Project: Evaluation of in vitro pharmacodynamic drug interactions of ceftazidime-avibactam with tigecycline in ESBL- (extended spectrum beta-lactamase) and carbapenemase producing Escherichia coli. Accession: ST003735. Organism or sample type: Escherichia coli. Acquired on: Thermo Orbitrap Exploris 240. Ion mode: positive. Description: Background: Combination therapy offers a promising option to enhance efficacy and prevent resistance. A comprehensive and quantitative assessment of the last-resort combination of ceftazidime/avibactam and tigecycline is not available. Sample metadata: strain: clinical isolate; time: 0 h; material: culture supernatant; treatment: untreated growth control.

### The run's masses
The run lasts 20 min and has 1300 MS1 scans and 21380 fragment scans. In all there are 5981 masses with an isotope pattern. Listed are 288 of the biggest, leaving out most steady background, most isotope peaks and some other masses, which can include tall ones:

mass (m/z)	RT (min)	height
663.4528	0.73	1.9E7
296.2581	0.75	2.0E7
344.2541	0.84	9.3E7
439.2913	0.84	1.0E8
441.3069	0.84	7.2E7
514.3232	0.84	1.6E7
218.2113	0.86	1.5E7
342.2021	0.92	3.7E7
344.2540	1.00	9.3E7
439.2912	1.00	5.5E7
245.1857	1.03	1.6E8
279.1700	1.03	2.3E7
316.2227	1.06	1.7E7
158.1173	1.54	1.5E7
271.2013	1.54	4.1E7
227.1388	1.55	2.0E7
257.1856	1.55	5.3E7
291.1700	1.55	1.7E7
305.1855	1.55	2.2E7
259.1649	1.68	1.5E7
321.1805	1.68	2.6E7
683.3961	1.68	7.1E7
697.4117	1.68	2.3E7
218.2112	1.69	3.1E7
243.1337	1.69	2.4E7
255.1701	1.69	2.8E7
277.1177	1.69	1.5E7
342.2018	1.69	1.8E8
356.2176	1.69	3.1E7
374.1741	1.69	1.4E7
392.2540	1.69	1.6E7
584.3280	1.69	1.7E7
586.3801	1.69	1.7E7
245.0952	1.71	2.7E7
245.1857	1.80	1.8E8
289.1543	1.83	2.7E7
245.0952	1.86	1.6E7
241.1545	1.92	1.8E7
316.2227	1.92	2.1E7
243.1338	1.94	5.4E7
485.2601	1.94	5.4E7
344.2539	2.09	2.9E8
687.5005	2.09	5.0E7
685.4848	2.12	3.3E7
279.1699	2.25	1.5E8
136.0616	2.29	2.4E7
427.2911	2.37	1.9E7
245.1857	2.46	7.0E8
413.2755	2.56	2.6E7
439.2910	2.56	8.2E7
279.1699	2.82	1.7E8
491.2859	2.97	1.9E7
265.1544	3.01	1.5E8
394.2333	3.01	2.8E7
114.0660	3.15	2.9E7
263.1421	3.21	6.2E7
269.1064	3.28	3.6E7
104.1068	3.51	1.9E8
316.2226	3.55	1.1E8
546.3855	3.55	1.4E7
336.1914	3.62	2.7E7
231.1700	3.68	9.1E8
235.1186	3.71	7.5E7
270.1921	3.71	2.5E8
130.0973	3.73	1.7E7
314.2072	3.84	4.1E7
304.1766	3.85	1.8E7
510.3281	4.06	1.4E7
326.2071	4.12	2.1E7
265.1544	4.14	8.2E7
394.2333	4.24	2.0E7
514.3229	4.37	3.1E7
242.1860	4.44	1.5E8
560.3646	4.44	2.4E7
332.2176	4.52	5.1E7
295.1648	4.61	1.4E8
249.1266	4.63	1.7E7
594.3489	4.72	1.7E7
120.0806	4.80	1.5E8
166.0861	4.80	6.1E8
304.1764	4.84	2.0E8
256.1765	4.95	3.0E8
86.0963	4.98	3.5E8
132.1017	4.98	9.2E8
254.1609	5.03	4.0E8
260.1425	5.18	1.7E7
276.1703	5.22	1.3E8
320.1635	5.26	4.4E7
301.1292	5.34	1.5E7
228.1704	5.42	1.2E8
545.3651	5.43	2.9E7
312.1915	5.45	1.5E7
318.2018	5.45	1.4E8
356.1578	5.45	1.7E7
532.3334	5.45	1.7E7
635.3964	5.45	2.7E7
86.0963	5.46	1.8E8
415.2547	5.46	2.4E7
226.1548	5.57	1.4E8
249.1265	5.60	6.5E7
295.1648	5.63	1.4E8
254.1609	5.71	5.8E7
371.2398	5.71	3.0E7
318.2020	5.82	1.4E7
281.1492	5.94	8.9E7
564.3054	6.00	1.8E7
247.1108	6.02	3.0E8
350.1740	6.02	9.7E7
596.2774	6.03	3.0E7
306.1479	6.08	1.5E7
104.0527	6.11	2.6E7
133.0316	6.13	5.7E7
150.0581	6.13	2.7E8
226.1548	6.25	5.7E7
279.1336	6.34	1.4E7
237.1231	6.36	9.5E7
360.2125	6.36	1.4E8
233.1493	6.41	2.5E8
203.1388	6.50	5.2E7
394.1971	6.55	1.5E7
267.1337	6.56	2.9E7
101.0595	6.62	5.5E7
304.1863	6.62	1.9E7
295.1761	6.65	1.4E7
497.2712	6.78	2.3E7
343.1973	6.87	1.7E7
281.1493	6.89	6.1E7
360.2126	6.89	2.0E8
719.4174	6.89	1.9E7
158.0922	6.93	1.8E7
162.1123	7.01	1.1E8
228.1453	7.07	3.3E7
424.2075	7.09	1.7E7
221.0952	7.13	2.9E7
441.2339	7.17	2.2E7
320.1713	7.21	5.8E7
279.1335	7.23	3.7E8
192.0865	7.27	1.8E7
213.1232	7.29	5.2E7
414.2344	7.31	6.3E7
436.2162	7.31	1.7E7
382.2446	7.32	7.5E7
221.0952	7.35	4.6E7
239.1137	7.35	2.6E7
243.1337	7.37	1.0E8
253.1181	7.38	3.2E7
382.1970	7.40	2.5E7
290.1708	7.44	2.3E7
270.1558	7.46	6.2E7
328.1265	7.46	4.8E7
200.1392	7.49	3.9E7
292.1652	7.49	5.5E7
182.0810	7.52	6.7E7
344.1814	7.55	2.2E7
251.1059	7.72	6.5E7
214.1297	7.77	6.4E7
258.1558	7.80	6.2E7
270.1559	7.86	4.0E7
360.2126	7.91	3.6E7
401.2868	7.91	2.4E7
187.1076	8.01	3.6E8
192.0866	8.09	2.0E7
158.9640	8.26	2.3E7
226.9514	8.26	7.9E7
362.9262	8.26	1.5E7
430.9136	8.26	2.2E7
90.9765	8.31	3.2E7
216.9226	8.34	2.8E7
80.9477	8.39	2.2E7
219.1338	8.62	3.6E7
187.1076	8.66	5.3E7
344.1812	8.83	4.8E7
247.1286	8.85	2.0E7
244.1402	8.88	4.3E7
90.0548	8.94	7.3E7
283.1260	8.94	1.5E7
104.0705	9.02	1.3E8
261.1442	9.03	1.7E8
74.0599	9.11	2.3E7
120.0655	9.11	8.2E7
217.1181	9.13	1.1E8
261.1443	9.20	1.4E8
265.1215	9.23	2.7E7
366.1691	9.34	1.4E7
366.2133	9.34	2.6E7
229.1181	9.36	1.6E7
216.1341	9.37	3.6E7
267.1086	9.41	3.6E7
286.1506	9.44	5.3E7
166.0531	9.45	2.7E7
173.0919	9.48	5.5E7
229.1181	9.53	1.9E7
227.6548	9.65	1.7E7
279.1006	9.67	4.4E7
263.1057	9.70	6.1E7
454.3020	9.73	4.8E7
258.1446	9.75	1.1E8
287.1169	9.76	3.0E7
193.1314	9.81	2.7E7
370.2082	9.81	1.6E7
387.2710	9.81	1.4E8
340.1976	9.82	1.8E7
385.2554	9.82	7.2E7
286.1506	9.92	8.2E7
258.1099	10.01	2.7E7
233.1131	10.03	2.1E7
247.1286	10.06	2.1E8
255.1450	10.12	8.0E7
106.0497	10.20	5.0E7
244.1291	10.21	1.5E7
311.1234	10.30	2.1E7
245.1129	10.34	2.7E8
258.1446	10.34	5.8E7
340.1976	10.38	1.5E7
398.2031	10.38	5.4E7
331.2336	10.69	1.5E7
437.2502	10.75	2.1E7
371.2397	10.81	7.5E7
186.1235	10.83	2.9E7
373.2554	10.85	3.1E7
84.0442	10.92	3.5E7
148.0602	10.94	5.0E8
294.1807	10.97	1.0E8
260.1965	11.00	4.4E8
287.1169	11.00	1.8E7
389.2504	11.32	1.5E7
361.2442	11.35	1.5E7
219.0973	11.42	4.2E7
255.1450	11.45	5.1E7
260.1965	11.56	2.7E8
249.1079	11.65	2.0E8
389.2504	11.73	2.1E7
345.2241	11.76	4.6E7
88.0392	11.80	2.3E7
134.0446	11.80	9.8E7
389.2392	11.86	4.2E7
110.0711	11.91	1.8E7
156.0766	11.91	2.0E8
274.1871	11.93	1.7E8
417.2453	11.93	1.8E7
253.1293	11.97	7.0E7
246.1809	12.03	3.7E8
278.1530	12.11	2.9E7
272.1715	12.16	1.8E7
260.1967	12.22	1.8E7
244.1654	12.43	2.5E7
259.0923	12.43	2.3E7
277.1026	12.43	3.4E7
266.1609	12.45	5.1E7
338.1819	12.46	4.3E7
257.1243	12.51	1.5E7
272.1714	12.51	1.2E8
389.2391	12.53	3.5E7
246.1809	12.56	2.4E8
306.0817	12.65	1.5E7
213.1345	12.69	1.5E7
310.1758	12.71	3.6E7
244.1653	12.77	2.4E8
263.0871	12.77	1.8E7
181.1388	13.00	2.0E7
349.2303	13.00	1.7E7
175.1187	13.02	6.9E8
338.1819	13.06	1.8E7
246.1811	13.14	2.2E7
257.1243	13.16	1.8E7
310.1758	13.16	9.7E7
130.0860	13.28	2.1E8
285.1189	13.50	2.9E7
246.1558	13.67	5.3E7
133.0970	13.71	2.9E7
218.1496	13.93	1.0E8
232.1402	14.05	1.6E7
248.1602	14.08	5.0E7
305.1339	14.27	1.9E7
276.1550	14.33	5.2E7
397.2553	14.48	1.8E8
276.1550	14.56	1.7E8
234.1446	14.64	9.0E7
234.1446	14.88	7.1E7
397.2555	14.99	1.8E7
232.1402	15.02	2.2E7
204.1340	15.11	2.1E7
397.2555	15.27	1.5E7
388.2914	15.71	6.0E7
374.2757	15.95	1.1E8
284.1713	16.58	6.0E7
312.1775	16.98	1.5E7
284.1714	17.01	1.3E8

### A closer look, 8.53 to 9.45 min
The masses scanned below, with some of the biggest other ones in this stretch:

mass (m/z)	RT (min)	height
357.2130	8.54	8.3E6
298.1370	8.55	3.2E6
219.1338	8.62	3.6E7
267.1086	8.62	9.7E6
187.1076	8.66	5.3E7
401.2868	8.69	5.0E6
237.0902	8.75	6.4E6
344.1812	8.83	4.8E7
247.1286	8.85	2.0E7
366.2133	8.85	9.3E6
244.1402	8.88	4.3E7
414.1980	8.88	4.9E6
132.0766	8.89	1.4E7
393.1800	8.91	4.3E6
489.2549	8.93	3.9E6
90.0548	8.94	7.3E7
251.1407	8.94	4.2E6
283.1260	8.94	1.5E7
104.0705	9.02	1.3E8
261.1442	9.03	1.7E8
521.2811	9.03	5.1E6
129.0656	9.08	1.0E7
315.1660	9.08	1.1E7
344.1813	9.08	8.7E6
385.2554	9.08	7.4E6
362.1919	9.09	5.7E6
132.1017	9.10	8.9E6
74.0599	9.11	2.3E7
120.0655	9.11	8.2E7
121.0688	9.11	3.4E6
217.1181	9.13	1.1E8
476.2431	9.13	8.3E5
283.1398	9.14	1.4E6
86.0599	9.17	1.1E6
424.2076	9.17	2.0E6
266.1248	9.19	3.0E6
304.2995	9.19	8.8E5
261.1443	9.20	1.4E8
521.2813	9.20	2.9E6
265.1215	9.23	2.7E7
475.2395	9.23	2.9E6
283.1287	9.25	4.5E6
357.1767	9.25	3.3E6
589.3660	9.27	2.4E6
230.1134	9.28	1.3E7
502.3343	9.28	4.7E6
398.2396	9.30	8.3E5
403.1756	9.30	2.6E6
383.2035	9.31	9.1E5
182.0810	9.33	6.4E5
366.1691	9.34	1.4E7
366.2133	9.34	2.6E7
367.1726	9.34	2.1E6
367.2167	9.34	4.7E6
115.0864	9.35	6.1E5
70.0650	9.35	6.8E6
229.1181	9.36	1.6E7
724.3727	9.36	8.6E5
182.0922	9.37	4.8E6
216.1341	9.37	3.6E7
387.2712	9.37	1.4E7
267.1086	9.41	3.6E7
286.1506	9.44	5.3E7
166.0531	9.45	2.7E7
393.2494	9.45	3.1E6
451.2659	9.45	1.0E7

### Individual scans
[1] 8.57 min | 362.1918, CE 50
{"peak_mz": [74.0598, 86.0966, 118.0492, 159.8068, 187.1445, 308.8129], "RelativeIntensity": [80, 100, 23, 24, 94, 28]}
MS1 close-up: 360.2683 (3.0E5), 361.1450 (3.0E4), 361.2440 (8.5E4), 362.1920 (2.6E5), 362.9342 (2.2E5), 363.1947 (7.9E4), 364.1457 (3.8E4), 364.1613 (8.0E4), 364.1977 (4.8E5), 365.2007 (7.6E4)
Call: Ion C15H28N3O7+, likely [M+H]+ of C15H27N3O7; structure open. Confidence 0.97.
Peak formulas, by exact mass:
  m/z 74.0598 C3H8NO+
  m/z 86.0966 C5H12N+
  m/z 118.0492 C4H8NO3+
  m/z 187.1445 C9H19N2O2+ loss of C6H9NO5

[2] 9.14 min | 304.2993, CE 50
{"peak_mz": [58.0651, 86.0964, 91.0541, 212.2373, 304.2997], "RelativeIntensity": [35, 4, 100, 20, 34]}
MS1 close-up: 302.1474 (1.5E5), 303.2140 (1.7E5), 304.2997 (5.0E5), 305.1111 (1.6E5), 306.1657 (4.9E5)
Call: [M]+ of C21H38N: Benzododecinium, CCCCCCCCCCCC[N+](C)(C)Cc1ccccc1, or an isomer much like it. Confidence 0.97. Class: Benzene and substituted derivatives.
Peak formulas, by exact mass:
  m/z 58.0651 C3H8N+
  m/z 91.0541 C7H7+
  m/z 212.2373 C14H30N+ loss of C7H8
  m/z 304.2997 C21H38N+ precursor

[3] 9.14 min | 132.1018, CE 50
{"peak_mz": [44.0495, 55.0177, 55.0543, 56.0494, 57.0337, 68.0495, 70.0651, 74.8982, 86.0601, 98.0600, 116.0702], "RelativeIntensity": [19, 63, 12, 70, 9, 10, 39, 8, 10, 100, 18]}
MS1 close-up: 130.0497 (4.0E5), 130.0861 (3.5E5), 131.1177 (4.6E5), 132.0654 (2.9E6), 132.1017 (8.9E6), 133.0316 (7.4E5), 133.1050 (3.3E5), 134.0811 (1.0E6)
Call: The ion is C6H14NO2+. Confidence 1.00.
Peak formulas, by exact mass:
  m/z 44.0495 C2H6N+ loss of C4H8O2
  m/z 55.0177 C3H3O+
  m/z 55.0543 C4H7+ loss of C2H7NO2
  m/z 56.0494 C3H6N+ loss of C3H8O2
  m/z 57.0337 C3H5O+ loss of C3H9NO
  m/z 68.0495 C4H6N+
  m/z 70.0651 C4H8N+ loss of C2H6O2
  m/z 86.0601 C4H8NO+ loss of C2H6O
  m/z 98.0600 C5H8NO+
  m/z 116.0702 C5H10NO2+ loss of CH4

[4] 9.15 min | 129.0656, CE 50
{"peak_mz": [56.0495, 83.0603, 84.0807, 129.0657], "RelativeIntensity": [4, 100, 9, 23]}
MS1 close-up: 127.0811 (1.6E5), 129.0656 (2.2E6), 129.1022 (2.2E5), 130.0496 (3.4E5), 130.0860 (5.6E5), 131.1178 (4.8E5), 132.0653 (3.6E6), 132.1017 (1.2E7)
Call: The ion is C5H9N2O2+. Confidence 1.00.
Peak formulas, by exact mass:
  m/z 83.0603 C4H7N2+ loss of CH2O2
  m/z 129.0657 C5H9N2O2+ precursor

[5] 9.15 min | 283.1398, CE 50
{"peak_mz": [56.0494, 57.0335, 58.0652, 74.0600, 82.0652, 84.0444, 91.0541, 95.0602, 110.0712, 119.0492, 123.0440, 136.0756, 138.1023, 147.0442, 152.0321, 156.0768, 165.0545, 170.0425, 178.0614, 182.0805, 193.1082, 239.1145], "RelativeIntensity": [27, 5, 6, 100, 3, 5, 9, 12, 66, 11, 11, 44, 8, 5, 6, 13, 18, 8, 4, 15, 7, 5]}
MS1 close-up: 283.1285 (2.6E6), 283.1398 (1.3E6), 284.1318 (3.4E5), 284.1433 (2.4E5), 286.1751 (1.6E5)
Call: The ion is C12H19N4O4+. This ion alone may not settle the call. Confidence 0.98.
Peak formulas, by exact mass:
  m/z 56.0494 C3H6N+
  m/z 57.0335 C3H5O+
  m/z 58.0652 C3H8N+
  m/z 74.0600 C3H8NO+
  m/z 84.0444 C4H6NO+ loss of C8H13N3O3
  m/z 91.0541 C7H7+ loss of C5H12N4O4
  m/z 95.0602 C5H7N2+ loss of C7H12N2O4
  m/z 110.0712 C5H8N3+ loss of C7H11NO4
  m/z 119.0492 C8H7O+ loss of C4H12N4O3
  m/z 123.0440 C7H7O2+ loss of C5H12N4O2
  m/z 136.0756 C8H10NO+ loss of C4H9N3O3
  m/z 138.1023 C7H12N3+ loss of C5H7NO4
  m/z 147.0442 C9H7O2+ loss of C3H12N4O2
  m/z 156.0768 C6H10N3O2+ loss of C6H9NO2
  m/z 165.0545 C9H9O3+ loss of C3H10N4O
  m/z 182.0805 C9H12NO3+ loss of C3H7N3O
  m/z 193.1082 C9H13N4O+ loss of C3H6O3
  m/z 239.1145 C10H15N4O3+ loss of C2H4O

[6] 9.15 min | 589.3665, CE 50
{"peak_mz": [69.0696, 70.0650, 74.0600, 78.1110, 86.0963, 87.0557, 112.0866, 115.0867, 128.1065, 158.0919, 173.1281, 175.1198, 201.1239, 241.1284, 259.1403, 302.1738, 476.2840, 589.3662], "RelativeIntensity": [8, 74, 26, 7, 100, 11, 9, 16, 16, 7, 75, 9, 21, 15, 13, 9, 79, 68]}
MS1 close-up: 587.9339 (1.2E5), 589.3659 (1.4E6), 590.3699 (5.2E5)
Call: Ion C25H49N8O8+, likely [M+H]+ of C25H48N8O8; structure open. Confidence 0.98.
Peak formulas, by exact mass:
  m/z 69.0696 C5H9+
  m/z 70.0650 C4H8N+
  m/z 74.0600 C3H8NO+
  m/z 86.0963 C5H12N+
  m/z 87.0557 C3H7N2O+
  m/z 112.0866 C5H10N3+
  m/z 115.0867 C5H11N2O+
  m/z 128.1065 C7H14NO+
  m/z 158.0919 C6H12N3O2+
  m/z 173.1281 C8H17N2O2+
  m/z 201.1239 C9H17N2O3+
  m/z 589.3662 C25H49N8O8+ precursor

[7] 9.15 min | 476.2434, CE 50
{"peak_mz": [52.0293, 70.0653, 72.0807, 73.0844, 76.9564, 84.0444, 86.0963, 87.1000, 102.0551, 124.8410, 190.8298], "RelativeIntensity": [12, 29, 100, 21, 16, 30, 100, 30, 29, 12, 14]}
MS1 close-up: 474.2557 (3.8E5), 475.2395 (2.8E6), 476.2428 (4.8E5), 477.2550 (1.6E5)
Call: The ion is C20H35N4O9+. The selected precursor is its M+1 isotope peak. Confidence 0.95.

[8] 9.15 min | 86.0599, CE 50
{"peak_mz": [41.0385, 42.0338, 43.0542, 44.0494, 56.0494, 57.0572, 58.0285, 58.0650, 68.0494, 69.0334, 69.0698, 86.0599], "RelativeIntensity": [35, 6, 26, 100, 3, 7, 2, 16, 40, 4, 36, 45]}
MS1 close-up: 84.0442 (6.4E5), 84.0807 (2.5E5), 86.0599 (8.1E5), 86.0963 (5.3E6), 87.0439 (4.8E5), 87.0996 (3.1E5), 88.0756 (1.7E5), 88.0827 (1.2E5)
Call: Ion C4H8NO+, likely [M+H]+ of C4H7NO; structure open. Confidence 0.91.
Peak formulas, by exact mass:
  m/z 41.0385 C3H5+ loss of CH3NO
  m/z 42.0338 C2H4N+ loss of C2H4O
  m/z 43.0542 C3H7+ loss of HNCO
  m/z 44.0494 C2H6N+ loss of C2H2O
  m/z 58.0650 C3H8N+ loss of CO
  m/z 68.0494 C4H6N+ loss of H2O
  m/z 69.0334 C4H5O+ loss of NH3
  m/z 86.0599 C4H8NO+ precursor
Candidates for C4H7NO [M+H]+, with the chance of each:
  0.10 pyrrolidin-3-one, O=C1CCNC1
  0.03 2-methylazetidin-3-one, CC1NCC1=O
  0.87 none of these

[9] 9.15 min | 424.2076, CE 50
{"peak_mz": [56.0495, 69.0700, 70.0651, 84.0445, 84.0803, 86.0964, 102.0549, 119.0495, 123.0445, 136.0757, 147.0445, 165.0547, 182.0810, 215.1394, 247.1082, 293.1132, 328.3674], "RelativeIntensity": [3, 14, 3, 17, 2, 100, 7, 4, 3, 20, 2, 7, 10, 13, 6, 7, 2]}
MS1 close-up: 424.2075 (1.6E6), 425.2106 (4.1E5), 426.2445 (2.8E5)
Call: Ion C20H30N3O7+, likely [M+H]+ of C20H29N3O7; structure open. Confidence 1.00.
Peak formulas, by exact mass:
  m/z 69.0700 C5H9+
  m/z 84.0445 C4H6NO+
  m/z 86.0964 C5H12N+
  m/z 102.0549 C4H8NO2+
  m/z 136.0757 C8H10NO+
  m/z 165.0547 C9H9O3+
  m/z 182.0810 C9H12NO3+
  m/z 215.1394 C10H19N2O3+
  m/z 247.1082 C13H15N2O3+ loss of C7H15NO4
  m/z 293.1132 C14H17N2O5+ loss of C6H13NO2
Candidates for C20H29N3O7 [M+H]+, with the chance of each:
  0.53 Ile-Glu-Tyr, CCC(C)C(N)C(=O)NC(CCC(=O)O)C(=O)NC(Cc1ccc(O)cc1)C(=O)O
  0.05 Leu-Glu-Tyr, CC(C)CC(N)C(=O)NC(CCC(=O)O)C(=O)NC(Cc1ccc(O)cc1)C(=O)O
  0.42 none of these

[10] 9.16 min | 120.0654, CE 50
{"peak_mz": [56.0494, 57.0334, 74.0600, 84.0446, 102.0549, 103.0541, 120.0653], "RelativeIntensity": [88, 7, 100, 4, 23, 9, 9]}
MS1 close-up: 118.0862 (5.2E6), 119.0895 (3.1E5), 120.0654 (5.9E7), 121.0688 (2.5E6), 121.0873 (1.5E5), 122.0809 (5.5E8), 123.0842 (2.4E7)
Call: Ion C4H10NO3+, likely [M+H]+ of C4H9NO3; structure open. Confidence 1.00. Class: Carboxylic acids and derivatives.
Peak formulas, by exact mass:
  m/z 56.0494 C3H6N+ loss of CH2O2 + H2O
  m/z 57.0334 C3H5O+ loss of CH5NO2
  m/z 74.0600 C3H8NO+ loss of CH2O2
  m/z 84.0446 C4H6NO+ loss of 2 H2O
  m/z 102.0549 C4H8NO2+ loss of H2O
  m/z 120.0653 C4H10NO3+ precursor
Candidates for C4H9NO3 [M+H]+, with the chance of each:
  0.16 threonine, CC(O)C(N)C(=O)O
  0.84 none of these

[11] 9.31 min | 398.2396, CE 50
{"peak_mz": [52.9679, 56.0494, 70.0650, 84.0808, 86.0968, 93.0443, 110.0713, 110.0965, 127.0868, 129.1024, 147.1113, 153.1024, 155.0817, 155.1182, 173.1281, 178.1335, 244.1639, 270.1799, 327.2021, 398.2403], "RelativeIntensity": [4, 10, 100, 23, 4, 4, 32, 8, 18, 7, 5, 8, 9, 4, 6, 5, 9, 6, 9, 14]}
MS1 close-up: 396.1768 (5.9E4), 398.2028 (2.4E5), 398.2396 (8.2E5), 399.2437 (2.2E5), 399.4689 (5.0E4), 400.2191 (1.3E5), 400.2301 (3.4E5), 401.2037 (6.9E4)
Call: Ion C18H32N5O5+, likely [M+H]+ of C18H31N5O5; structure open. Confidence 0.89.
Peak formulas, by exact mass:
  m/z 56.0494 C3H6N+
  m/z 70.0650 C4H8N+
  m/z 84.0808 C5H10N+
  m/z 86.0968 C5H12N+
  m/z 93.0443 C5H5N2+
  m/z 110.0713 C5H8N3+
  m/z 110.0965 C7H12N+
  m/z 127.0868 C6H11N2O+
  m/z 129.1024 C6H13N2O+
  m/z 153.1024 C8H13N2O+
  m/z 155.0817 C7H11N2O2+
  m/z 155.1182 C8H15N2O+
  m/z 173.1281 C8H17N2O2+
  m/z 178.1335 C10H16N3+
  m/z 327.2021 C15H27N4O4+ loss of C3H5NO
  m/z 398.2403 C18H32N5O5+ precursor
Candidates for C18H31N5O5 [M+H]+, with the chance of each:
  0.13 NCCCCC(NC(=O)C1CCCN1C(=O)C1CCCN1C(=O)CN)C(=O)O (in silico)
  0.04 NCCCCC(NC(=O)C1CCCN1C(=O)CNC(=O)C1CCCN1)C(=O)O (in silico)
  0.83 none of these

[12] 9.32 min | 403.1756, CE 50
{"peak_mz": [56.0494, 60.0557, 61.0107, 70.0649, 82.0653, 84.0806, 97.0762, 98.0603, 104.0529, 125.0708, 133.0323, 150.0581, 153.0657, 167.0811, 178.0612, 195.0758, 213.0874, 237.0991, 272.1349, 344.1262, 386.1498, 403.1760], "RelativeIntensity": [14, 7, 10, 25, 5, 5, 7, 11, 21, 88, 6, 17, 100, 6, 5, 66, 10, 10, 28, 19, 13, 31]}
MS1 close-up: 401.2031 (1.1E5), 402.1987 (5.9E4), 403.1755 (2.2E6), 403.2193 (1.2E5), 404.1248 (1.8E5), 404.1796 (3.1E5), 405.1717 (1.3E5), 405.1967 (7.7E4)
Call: Mass differences fit NH3 to 386.1498. Tentative formulas, best first: C15H27N6O5S+, score 0.50; C23H23N4O3+, score 0.49. Top candidate: [M+H]+ of C15H26N6O5S. Under C15H27N6O5S+: peaks explained: 386.1498 C15H24N5O5S+, 272.1349 C10H18N5O4+, 195.0758 C9H11N2O3+, 178.0612 C8H8N3O2+, 167.0811 C8H11N2O2+, 153.0657 C7H9N2O2+, 150.0581 C5H12NO2S+, 133.0323 C5H9O2S+, 125.0708 C6H9N2O+, 104.0529 C4H10NS+, 98.0603 C5H8NO+, 97.0762 C5H9N2+, 84.0806 C5H10N+, 82.0653 C5H8N+, 70.0649 C4H8N+, 61.0107 C2H5S+, 56.0494 C3H6N+. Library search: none.

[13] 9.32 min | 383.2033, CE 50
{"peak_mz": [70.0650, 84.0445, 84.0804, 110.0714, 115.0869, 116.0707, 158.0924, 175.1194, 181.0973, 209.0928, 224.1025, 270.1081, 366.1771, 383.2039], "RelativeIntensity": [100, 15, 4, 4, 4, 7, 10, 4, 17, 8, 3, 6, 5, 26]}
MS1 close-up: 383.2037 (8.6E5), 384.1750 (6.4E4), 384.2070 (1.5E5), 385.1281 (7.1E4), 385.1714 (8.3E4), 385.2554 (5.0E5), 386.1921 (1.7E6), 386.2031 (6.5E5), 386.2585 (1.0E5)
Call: Tentatively PyroGlu-Pro-Arg, NC(N)=NCCCC(NC(=O)C1CCCN1C(=O)C1CCC(=O)N1)C(=O)O or a related isomer (C16H26N6O5, [M+H]+). Confidence 0.59.
Peak formulas, by exact mass:
  m/z 70.0650 C4H8N+
  m/z 84.0445 C4H6NO+
  m/z 84.0804 C5H10N+
  m/z 110.0714 C5H8N3+
  m/z 115.0869 C5H11N2O+
  m/z 116.0707 C5H10NO2+
  m/z 158.0924 C6H12N3O2+
  m/z 181.0973 C9H13N2O2+
  m/z 209.0928 C10H13N2O3+ loss of C6H14N4O2
  m/z 270.1081 C11H16N3O5+ loss of C5H11N3
  m/z 366.1771 C16H24N5O5+ loss of NH3
  m/z 383.2039 C16H27N6O5+ precursor

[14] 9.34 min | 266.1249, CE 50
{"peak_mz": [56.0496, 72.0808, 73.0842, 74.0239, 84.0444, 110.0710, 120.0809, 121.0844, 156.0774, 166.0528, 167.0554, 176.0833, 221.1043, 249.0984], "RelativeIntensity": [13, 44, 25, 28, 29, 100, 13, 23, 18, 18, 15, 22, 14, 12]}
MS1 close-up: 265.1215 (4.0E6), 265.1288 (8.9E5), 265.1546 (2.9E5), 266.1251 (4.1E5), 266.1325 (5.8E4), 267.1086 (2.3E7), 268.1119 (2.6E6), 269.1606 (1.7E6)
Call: The ion is C10H21N2O4S+. The selected precursor is its M+1 isotope peak.

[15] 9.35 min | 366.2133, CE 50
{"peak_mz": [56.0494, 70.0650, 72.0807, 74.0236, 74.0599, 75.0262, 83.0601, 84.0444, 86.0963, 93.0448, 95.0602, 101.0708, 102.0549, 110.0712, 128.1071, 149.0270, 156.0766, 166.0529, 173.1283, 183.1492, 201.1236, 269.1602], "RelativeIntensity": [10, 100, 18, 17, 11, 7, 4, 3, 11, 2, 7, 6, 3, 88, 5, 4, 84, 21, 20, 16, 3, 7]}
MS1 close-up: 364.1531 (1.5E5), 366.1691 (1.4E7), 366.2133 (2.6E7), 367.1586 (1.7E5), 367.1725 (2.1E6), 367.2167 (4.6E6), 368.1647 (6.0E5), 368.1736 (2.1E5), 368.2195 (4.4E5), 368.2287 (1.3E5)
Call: Tentatively CCC(C)C(NC(=O)C1CCCN1)C(=O)NC(Cc1cnc[nH]1)C(=O)O or a related isomer (C17H27N5O4, [M+H]+). Confidence 0.51.
Peak formulas, by exact mass:
  m/z 56.0494 C3H6N+
  m/z 70.0650 C4H8N+
  m/z 72.0807 C4H10N+
  m/z 74.0236 C2H4NO2+
  m/z 74.0599 C3H8NO+
  m/z 86.0963 C5H12N+
  m/z 95.0602 C5H7N2+
  m/z 101.0708 C4H9N2O+
  m/z 110.0712 C5H8N3+
  m/z 128.1071 C7H14NO+
  m/z 156.0766 C6H10N3O2+
  m/z 166.0529 C11H6N2+•
  m/z 173.1283 C8H17N2O2+ loss of C9H11N3O2
  m/z 183.1492 C10H19N2O+ loss of C7H9N3O3
  m/z 269.1602 C12H21N4O3+ loss of C5H7NO
Candidates for C17H27N5O4 [M+H]+, with the chance of each:
  0.18 CCC(C)C(NC(=O)C1CCCN1)C(=O)NC(Cc1cnc[nH]1)C(=O)O
  0.08 CC(C)CC(NC(=O)C1CCCN1)C(=O)NC(Cc1cnc[nH]1)C(=O)O
  0.74 none of these

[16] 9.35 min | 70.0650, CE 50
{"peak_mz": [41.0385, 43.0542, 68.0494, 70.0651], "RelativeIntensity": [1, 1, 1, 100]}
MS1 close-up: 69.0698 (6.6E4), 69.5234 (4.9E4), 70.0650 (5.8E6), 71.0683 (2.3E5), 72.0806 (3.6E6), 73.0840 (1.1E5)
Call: The ion is C4H8N+. Confidence 0.99.
Peak formulas, by exact mass:
  m/z 41.0385 C3H5+ loss of CH3N
  m/z 43.0542 C3H7+ loss of HCN
  m/z 70.0651 C4H8N+ precursor

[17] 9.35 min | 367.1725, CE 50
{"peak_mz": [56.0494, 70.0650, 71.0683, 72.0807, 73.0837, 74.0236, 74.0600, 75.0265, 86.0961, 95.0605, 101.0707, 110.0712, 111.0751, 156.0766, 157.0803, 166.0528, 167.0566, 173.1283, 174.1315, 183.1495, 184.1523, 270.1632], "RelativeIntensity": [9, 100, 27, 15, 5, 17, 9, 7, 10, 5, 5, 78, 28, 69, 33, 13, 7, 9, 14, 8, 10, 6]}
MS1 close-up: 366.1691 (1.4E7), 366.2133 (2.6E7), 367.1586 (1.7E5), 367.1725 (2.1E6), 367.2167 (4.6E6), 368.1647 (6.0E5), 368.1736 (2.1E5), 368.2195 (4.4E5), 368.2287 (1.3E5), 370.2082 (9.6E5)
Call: Ion C14H28N3O6S+, likely [M+H]+ of C14H27N3O6S; structure open. The selected precursor is its M+1 isotope peak. Confidence 0.92. The spectrum may be mixed.

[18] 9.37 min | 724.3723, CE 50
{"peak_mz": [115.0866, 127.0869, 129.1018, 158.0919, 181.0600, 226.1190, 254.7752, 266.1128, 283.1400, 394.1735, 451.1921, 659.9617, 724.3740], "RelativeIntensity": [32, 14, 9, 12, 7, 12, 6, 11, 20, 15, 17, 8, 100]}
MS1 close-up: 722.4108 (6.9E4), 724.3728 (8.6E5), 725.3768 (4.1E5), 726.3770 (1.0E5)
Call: Best ion formula, uncertain: C30H50N11O10+. Confidence 0.65.
Peak formulas, by exact mass:
  m/z 115.0866 C5H11N2O+
  m/z 127.0869 C6H11N2O+
  m/z 129.1018 C6H13N2O+
  m/z 158.0919 C6H12N3O2+
  m/z 181.0600 C8H9N2O3+
  m/z 226.1190 C10H16N3O3+
  m/z 266.1128 C12H16N3O4+
  m/z 283.1400 C12H19N4O4+
  m/z 394.1735 C18H20N9O2+
  m/z 724.3740 C30H50N11O10+ precursor
Candidates for C30H49N11O10 [M+H]+, with the chance of each:
  0.13 CC(C)C(NC(=O)CNC(=O)C(CCC(N)=O)NC(=O)C1CCCN1C(=O)CNC(=O)C1CCC(=O)N1)C(=O)NC(CCCNC(=N)N)C(=O)O (in silico)
  0.87 none of these

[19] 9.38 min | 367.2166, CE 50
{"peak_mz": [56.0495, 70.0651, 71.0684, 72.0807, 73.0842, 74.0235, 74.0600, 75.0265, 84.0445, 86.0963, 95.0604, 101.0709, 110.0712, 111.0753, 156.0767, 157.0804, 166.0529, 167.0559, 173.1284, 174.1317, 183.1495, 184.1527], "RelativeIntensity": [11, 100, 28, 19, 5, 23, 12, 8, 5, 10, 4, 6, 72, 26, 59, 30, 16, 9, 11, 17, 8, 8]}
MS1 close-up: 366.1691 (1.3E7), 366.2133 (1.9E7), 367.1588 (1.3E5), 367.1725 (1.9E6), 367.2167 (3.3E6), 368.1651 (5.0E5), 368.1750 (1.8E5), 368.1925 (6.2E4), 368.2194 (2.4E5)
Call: Tentatively CCC(C)C(NC(=O)C1CCCN1)C(=O)NC(Cc1cnc[nH]1)C(=O)O or a related isomer (C17H27N5O4, [M+H]+). The selected precursor is its M+1 isotope peak. Confidence 0.50.

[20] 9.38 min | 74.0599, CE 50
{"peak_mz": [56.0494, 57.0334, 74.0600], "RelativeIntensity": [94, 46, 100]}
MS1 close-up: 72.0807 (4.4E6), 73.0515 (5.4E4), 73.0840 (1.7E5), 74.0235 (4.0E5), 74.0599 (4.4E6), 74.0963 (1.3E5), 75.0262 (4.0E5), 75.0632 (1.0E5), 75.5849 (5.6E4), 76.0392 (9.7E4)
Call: This mass peaks at the same time as that of scan 10, which has this ion among its fragments, so it may be a piece broken off in the ion source. Going by this scan only: Ion C3H8NO+, likely [M+H]+ of C3H7NO; structure open. Confidence 0.92.
Peak formulas, by exact mass:
  m/z 56.0494 C3H6N+ loss of H2O
  m/z 57.0334 C3H5O+ loss of NH3
  m/z 74.0600 C3H8NO+ precursor
Candidates for C3H7NO [M+H]+, with the chance of each:
  0.23 Aminoacetone, CC(=O)CN
  0.77 none of these

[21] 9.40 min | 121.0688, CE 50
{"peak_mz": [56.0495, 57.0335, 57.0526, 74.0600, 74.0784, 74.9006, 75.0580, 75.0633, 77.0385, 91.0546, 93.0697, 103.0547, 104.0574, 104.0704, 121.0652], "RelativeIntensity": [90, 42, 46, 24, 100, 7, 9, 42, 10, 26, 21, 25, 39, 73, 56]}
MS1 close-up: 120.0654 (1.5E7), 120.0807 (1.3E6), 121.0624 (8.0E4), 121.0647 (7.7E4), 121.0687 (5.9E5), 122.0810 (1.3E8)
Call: The ion is C4H10NO3+. The selected precursor is its M+1 isotope peak.

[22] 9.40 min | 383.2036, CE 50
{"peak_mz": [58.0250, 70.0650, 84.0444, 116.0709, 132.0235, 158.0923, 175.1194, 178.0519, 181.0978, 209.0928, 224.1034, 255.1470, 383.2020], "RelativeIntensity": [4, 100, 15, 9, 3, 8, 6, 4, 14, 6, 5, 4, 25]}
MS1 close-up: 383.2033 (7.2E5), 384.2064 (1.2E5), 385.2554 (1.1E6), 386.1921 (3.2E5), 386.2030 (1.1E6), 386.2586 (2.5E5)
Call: Tentatively PyroGlu-Pro-Arg, NC(N)=NCCCC(NC(=O)C1CCCN1C(=O)C1CCC(=O)N1)C(=O)O or a related isomer (C16H26N6O5, [M+H]+). Confidence 0.59.
Peak formulas, by exact mass:
  m/z 70.0650 C4H8N+
  m/z 84.0444 C4H6NO+
  m/z 116.0709 C5H10NO2+
  m/z 158.0923 C6H12N3O2+
  m/z 175.1194 C6H15N4O2+
  m/z 181.0978 C9H13N2O2+
  m/z 209.0928 C10H13N2O3+ loss of C6H14N4O2
  m/z 224.1034 C10H14N3O3+ loss of C6H13N3O2
  m/z 383.2020 C16H27N6O5+ precursor

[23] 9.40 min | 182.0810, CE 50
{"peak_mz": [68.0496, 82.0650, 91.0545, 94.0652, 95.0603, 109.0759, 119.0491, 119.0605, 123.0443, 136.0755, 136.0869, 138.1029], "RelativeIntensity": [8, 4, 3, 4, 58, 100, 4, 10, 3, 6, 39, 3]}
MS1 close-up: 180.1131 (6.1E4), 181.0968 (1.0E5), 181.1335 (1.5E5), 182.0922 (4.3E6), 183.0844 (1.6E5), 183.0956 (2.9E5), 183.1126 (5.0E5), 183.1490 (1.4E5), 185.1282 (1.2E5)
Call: Small ions: 136.0869 C7H10N3+, 136.0755 C8H10NO+, 119.0605 C7H7N2+, 109.0759 C6H9N2+, 68.0496 C4H6N+. No confident formula. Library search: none. The spectrum may be mixed.

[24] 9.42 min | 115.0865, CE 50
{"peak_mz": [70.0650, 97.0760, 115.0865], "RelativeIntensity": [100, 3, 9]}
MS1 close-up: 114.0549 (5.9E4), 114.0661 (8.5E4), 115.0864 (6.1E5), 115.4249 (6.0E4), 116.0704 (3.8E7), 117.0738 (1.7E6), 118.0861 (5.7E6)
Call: The ion is C5H11N2O+. Confidence 1.00.
Peak formulas, by exact mass:
  m/z 70.0650 C4H8N+ loss of CH3NO
  m/z 115.0865 C5H11N2O+ precursor
Candidates, with the chance of each:
  0.14 3-aminopiperidin-2-one, NC1CCCNC1=O as [M+H]+
  0.14 Ornithine, NCCCC(N)C(=O)O as [M+H-H2O]+
  0.07 prolinamide, NC(=O)C1CCCN1 as [M+H]+
  0.65 none of these

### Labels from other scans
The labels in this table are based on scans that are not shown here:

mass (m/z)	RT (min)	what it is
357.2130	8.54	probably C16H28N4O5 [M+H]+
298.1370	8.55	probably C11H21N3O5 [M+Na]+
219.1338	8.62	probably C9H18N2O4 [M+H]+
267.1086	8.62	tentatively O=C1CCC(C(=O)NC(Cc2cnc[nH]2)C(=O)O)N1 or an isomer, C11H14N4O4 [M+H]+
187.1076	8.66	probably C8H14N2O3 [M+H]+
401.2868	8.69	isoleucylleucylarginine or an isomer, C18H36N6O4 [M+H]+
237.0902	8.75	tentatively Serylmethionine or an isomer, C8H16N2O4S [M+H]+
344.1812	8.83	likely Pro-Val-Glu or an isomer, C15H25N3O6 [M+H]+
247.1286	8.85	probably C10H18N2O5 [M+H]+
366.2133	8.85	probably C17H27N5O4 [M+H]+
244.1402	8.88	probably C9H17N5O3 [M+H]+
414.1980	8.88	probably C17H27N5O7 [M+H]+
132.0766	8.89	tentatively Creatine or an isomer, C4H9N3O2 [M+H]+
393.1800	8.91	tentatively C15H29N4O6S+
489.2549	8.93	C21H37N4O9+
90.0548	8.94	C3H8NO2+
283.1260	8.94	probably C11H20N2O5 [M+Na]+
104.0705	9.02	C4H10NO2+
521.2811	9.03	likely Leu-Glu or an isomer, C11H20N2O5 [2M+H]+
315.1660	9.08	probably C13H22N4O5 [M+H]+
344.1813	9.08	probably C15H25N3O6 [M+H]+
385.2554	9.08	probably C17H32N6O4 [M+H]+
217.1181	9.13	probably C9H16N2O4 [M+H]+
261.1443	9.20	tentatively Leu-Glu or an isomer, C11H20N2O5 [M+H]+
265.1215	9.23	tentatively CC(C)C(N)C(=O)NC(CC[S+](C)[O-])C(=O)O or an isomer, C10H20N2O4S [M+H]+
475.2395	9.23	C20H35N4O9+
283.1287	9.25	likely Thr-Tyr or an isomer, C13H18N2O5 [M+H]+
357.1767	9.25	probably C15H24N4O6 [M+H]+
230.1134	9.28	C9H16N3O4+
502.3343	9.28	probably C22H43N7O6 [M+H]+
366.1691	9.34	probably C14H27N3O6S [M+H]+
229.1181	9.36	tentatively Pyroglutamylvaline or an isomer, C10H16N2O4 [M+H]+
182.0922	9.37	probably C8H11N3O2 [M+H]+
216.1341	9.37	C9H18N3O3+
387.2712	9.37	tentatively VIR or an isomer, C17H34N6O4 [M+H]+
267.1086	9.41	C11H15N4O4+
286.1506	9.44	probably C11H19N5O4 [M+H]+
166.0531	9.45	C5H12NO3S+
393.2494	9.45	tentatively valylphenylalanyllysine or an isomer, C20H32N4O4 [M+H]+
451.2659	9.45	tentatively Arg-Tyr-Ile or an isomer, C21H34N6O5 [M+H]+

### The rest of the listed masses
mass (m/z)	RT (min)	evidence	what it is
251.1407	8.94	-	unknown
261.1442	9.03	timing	probably [M+H]+ of the molecule that gives 521.2811 (likely Leu-Glu or an isomer)
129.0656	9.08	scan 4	C5H9N2O2+
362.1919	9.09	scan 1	probably C15H27N3O7 [M+H]+
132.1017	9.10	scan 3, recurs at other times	C6H14NO2+ (perhaps background, or a peak's tail)
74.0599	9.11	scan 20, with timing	C3H8NO+, probably an in-source fragment of the molecule that gives 120.0655 (C4H9NO3)
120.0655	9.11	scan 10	probably C4H9NO3 [M+H]+
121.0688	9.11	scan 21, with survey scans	probably an isotope peak of 120.0655
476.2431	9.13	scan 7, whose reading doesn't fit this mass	unknown
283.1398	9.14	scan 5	probably C12H19N4O4+
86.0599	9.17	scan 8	probably C4H7NO [M+H]+
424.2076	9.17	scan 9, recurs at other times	probably C20H29N3O7 [M+H]+ (perhaps background, or a peak's tail)
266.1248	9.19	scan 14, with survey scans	probably an isotope peak of 265.1215
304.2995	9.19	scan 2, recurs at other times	Benzododecinium or an isomer, C21H38N [M]+, usually a lab contaminant (perhaps background, or a peak's tail)
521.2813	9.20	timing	probably [2M+H]+ of the molecule that gives 261.1443 (tentatively Leu-Glu or an isomer)
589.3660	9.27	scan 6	probably C25H48N8O8 [M+H]+
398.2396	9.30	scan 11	probably C18H31N5O5 [M+H]+
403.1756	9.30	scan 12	unknown
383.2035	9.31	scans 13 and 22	tentatively PyroGlu-Pro-Arg or an isomer, C16H26N6O5 [M+H]+
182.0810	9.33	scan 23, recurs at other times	unknown (perhaps background, or a peak's tail)
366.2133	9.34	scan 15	tentatively CCC(C)C(NC(=O)C1CCCN1)C(=O)NC(Cc1cnc[nH]1)C(=O)O or an isomer, C17H27N5O4 [M+H]+
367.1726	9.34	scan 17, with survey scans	probably an isotope peak of 366.1691
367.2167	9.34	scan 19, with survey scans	probably an isotope peak of 366.2133
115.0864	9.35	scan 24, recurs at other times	C5H11N2O+ (perhaps background, or a peak's tail)
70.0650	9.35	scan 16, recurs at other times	C4H8N+ (perhaps background, or a peak's tail)
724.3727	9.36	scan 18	tentatively C30H50N11O10+

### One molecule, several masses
- At 9.03 min, 2 masses probably come from one molecule, likely Leu-Glu or an isomer (C11H20N2O5): 521.2811 [2M+H]+ and 261.1442 [M+H]+.
- At 9.11 min, 2 masses probably come from one molecule, C4H9NO3: 120.0655 [M+H]+ and 74.0599 fragment.
- At 9.20 min, 2 masses probably come from one molecule, tentatively Leu-Glu or an isomer (C11H20N2O5): 261.1443 [M+H]+ and 521.2813 [2M+H]+.